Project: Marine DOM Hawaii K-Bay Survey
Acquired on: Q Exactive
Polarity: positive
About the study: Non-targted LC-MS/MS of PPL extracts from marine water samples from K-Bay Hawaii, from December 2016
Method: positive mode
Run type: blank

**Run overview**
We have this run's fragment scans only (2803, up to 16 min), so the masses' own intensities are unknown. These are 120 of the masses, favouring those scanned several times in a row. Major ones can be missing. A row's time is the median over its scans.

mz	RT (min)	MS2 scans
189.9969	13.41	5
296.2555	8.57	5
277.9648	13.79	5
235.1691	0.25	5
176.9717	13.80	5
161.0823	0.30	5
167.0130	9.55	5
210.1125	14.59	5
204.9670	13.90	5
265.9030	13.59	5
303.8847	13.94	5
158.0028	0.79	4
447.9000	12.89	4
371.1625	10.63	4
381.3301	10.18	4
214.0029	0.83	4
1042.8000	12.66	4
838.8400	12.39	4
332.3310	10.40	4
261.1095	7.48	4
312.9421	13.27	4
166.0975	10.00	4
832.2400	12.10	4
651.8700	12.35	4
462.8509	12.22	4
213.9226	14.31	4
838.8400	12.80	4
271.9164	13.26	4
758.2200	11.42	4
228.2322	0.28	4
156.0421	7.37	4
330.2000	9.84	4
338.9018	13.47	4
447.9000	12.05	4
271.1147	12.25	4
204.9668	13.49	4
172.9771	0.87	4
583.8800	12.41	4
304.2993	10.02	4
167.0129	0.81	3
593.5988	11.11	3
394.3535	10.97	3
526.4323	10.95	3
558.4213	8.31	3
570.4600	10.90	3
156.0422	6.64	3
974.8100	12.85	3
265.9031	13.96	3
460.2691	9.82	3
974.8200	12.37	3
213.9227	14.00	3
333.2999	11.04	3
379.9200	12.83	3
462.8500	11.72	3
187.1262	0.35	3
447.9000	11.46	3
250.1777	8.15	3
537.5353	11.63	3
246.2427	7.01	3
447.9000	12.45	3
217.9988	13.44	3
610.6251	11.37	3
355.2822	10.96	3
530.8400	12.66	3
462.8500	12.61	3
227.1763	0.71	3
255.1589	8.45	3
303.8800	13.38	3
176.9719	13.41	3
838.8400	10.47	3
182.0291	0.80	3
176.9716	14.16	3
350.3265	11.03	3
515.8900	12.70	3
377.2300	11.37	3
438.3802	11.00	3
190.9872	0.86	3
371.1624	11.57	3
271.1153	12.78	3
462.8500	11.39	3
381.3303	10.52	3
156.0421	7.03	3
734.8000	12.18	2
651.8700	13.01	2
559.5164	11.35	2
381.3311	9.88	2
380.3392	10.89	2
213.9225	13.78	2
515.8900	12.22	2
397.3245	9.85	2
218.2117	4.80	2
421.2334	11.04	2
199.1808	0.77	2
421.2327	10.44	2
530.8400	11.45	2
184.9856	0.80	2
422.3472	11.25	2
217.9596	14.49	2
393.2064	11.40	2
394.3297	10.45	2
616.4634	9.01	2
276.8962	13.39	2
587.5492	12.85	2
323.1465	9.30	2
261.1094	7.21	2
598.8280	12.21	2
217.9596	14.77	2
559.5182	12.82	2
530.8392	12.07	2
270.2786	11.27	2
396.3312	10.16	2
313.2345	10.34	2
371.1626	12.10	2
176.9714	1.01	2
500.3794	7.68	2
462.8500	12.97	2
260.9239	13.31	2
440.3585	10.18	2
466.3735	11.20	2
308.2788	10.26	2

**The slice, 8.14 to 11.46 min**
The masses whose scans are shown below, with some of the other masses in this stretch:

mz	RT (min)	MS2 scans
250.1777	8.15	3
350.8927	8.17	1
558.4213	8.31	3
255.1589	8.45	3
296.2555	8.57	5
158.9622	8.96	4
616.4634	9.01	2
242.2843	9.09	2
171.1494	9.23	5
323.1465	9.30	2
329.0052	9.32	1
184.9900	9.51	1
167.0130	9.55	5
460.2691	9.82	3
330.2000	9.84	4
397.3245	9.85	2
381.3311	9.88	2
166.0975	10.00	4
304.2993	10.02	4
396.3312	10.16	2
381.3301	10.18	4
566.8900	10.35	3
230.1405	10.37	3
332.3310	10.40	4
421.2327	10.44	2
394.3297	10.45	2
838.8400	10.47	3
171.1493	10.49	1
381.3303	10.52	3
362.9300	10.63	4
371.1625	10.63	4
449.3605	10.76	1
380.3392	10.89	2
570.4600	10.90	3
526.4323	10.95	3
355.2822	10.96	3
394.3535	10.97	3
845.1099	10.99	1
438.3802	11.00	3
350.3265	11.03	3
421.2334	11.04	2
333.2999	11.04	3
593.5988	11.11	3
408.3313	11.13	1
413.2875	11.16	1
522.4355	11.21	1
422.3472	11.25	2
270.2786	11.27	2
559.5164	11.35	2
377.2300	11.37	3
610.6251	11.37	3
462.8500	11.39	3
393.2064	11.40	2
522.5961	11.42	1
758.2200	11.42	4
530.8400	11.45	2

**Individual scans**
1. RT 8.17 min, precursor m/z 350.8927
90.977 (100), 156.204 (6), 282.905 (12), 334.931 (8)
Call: Likely inorganic or metal-containing ion. A better scan would help confirm this.

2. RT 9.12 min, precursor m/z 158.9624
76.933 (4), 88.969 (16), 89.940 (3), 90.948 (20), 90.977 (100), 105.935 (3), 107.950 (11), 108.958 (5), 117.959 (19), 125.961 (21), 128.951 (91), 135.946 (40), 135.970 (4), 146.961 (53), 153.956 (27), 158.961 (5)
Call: Likely salt cluster ion.

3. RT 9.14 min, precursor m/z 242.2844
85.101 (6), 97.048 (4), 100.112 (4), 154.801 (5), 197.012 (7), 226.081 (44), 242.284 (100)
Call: Ion formula C16H36N+; adduct and structure open.

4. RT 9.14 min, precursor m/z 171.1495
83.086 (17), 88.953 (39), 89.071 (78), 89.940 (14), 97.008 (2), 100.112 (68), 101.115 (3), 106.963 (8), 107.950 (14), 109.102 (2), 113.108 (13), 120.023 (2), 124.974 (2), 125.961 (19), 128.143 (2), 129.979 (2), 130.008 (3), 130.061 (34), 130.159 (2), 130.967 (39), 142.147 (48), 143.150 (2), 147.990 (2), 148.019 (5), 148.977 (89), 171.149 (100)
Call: Likely formula C9H18N2O ([M+H]+, ion C9H19N2O+).

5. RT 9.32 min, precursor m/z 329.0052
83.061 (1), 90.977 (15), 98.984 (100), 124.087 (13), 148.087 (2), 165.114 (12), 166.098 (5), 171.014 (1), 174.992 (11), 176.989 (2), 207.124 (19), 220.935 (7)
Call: Likely inorganic or metal-containing ion.

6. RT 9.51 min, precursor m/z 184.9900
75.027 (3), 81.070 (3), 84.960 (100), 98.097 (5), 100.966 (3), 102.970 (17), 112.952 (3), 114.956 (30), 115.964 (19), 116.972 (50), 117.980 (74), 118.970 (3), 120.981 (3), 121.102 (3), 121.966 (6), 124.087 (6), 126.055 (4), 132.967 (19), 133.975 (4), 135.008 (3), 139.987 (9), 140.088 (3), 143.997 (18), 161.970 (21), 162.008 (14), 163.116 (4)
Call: Likely inorganic or metal-containing ion.

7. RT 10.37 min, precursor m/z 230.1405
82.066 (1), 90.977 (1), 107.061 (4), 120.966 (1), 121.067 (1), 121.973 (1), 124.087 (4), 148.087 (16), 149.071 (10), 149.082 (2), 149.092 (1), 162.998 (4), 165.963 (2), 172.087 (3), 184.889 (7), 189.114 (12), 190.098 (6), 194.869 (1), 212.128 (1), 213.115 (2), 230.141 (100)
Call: Ion formula probably C12H16N5+. Likely class: Diazines.
Peak formulas, by exact mass:
- 230.141: precursor
- 213.115: C12H13N4+
- 189.114: C10H13N4+
- 172.087: C10H10N3+
- 149.082: C7H9N4+
- 148.087: C8H10N3+
- 124.087: C6H10N3+
- 107.061: C6H7N2+
- 82.066: C5H8N+

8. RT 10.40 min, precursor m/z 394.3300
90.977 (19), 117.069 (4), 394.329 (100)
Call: Ion formula probably C24H44NO3+. A better scan would help confirm this.

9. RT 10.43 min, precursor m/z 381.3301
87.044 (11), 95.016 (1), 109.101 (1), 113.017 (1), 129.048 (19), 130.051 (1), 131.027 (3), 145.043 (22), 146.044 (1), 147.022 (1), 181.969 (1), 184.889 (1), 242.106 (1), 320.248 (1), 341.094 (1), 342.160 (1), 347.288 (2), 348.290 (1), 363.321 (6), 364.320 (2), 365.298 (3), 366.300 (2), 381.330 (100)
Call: Precursor loses H2O to 363.321.

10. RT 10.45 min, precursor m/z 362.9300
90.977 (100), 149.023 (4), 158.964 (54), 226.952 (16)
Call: Likely salt cluster ion.

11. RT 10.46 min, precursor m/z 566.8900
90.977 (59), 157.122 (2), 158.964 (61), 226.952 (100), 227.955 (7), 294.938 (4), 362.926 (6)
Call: Likely salt cluster ion.

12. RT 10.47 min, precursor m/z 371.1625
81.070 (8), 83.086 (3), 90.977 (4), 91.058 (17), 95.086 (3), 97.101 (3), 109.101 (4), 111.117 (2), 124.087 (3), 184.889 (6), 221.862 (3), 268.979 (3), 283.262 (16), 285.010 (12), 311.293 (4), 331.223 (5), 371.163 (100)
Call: Unknown.

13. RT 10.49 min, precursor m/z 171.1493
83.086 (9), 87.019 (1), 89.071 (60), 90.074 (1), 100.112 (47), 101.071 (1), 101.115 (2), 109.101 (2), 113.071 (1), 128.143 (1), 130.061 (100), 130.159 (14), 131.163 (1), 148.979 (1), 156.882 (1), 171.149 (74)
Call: Likely formula C9H18N2O ([M+H]+, ion C9H19N2O+).

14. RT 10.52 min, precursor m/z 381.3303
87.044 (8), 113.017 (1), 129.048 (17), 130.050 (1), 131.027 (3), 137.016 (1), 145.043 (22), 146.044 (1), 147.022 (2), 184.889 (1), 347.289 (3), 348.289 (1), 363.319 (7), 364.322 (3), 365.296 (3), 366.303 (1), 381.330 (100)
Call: Precursor loses H2O to 363.319.

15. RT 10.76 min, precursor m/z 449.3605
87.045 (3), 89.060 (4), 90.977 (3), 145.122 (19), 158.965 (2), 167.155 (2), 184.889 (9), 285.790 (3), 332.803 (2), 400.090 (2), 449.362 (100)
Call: No annotation.

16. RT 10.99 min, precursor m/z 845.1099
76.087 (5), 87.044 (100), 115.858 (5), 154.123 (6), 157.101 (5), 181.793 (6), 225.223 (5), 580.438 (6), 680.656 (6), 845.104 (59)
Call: No confident match or formula.

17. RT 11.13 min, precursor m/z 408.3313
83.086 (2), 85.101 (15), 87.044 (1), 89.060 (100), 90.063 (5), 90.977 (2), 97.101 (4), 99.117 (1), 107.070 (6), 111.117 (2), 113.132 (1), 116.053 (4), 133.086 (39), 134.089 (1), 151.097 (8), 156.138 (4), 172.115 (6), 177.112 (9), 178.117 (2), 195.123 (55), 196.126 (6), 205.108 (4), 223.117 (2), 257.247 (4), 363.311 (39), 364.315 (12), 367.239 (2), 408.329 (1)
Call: [M+NH4]+ of C21H42O6; a weak lead is 2-[2-[2-(2-dodecoxyethoxy)ethoxy]ethoxy]ethyl formate, CCCCCCCCCCCCOCCOCCOCCOCCOC=O or something close to it.
Peak formulas, by exact mass:
- 408.329: precursor
- 363.311: C20H43O5+
- 205.108: C9H17O5+
- 195.123: C8H19O5+
- 156.138: C9H18NO+
- 151.097: C6H15O4+
- 107.070: C4H11O3+
- 85.101: C6H13+

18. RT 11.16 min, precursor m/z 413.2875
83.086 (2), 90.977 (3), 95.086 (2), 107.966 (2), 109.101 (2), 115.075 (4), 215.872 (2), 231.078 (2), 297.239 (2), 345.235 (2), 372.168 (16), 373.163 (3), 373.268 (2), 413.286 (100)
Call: Appears at about the same time as scan 17, and the two masses fit one molecule, C21H42O6, as [M+NH4]+ there and [M+Na]+ here. So this ion is probably C21H42NaO6+.

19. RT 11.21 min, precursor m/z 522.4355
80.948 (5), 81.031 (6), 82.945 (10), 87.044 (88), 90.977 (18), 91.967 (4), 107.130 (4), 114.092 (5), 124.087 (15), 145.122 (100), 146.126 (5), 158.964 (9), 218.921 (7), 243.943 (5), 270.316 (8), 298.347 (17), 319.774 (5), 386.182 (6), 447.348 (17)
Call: Ion formula probably C28H60NO7+. This ion alone may not settle the call.
Peak formulas, by exact mass:
- 298.347: C20H44N+
- 270.316: C18H40N+
- 145.122: C8H17O2+
- 114.092: C6H12NO+
- 87.044: C4H7O2+

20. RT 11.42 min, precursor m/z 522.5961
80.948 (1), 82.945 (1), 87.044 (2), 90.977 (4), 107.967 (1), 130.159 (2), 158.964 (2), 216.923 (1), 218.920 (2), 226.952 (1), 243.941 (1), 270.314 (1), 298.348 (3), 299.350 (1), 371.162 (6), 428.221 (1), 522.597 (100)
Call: Unknown.

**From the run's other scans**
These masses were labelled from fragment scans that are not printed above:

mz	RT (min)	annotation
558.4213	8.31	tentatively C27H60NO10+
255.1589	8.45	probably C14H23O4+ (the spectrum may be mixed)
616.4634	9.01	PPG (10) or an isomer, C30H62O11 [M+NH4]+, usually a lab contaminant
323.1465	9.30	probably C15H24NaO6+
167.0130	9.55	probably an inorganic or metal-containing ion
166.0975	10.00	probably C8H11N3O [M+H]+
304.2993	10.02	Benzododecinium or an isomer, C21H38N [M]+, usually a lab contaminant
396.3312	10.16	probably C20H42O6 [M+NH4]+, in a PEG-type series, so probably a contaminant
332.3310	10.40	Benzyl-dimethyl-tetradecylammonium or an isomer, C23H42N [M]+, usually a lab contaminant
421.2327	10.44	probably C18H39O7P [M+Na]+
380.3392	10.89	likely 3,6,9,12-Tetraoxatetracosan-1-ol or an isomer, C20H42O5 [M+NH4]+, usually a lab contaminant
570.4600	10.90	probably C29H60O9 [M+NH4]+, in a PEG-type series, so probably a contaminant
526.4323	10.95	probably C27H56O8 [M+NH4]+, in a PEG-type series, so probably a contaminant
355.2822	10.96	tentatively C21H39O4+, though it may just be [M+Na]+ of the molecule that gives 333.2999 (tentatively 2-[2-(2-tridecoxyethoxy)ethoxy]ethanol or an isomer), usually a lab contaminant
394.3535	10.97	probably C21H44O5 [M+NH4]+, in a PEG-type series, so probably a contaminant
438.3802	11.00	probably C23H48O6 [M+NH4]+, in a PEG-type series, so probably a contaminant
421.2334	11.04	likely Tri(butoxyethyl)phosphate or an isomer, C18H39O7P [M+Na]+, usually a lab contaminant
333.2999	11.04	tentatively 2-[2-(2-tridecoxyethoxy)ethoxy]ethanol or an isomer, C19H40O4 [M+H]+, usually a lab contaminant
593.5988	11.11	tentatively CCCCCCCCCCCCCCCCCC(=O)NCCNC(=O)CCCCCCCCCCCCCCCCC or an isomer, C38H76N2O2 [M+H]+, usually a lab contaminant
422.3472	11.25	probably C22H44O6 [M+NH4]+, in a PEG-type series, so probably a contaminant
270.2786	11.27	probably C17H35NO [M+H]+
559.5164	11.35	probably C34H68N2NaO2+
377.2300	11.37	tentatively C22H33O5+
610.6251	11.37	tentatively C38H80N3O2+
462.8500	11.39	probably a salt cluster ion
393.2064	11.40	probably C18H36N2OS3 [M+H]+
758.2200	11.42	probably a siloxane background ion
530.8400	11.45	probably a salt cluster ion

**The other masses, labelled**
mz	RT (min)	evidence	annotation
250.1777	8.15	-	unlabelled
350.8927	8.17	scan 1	probably an inorganic or metal-containing ion
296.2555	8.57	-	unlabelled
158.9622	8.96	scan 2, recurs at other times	probably a salt cluster ion (perhaps background, or a peak's tail)
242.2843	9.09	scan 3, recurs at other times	probably C16H36N+ (perhaps background, or a peak's tail)
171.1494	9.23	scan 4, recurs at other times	probably C9H18N2O [M+H]+ (perhaps background, or a peak's tail)
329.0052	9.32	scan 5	probably an inorganic or metal-containing ion
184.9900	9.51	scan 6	probably an inorganic or metal-containing ion
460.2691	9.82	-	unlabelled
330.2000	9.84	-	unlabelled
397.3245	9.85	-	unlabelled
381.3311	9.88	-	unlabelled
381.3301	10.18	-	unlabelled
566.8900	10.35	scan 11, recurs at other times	probably a salt cluster ion (perhaps background, or a peak's tail)
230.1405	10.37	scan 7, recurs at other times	tentatively C12H16N5+ (perhaps background, or a peak's tail)
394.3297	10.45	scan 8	tentatively C24H44NO3+
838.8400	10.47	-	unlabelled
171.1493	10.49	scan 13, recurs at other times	probably C9H18N2O [M+H]+ (perhaps background, or a peak's tail)
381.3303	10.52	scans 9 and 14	unlabelled
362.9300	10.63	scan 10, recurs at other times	probably a salt cluster ion (perhaps background, or a peak's tail)
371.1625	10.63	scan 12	unlabelled
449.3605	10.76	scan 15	unlabelled
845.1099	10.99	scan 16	unlabelled
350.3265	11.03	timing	probably [M+NH4]+ of the molecule that gives 333.2999 (tentatively 2-[2-(2-tridecoxyethoxy)ethoxy]ethanol or an isomer), usually a lab contaminant
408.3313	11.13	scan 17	tentatively 2-[2-[2-(2-dodecoxyethoxy)ethoxy]ethoxy]ethyl formate or an isomer, C21H42O6 [M+NH4]+, usually a lab contaminant
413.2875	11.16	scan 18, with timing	probably [M+Na]+ of the molecule that gives 408.3313 (C21H42O6), usually a lab contaminant
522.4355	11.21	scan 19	tentatively C28H60NO7+
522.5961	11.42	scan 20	unlabelled

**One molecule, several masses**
- At 11.04 min, 2 masses probably come from one molecule, tentatively 2-[2-(2-tridecoxyethoxy)ethoxy]ethanol or an isomer (C19H40O4), usually a lab contaminant: 333.2999 [M+H]+ and 350.3265 [M+NH4]+.
- At 11.13 min, 2 masses probably come from one molecule, tentatively 2-[2-[2-(2-dodecoxyethoxy)ethoxy]ethoxy]ethyl formate or an isomer (C21H42O6), usually a lab contaminant: 408.3313 [M+NH4]+ and 413.2875 [M+Na]+.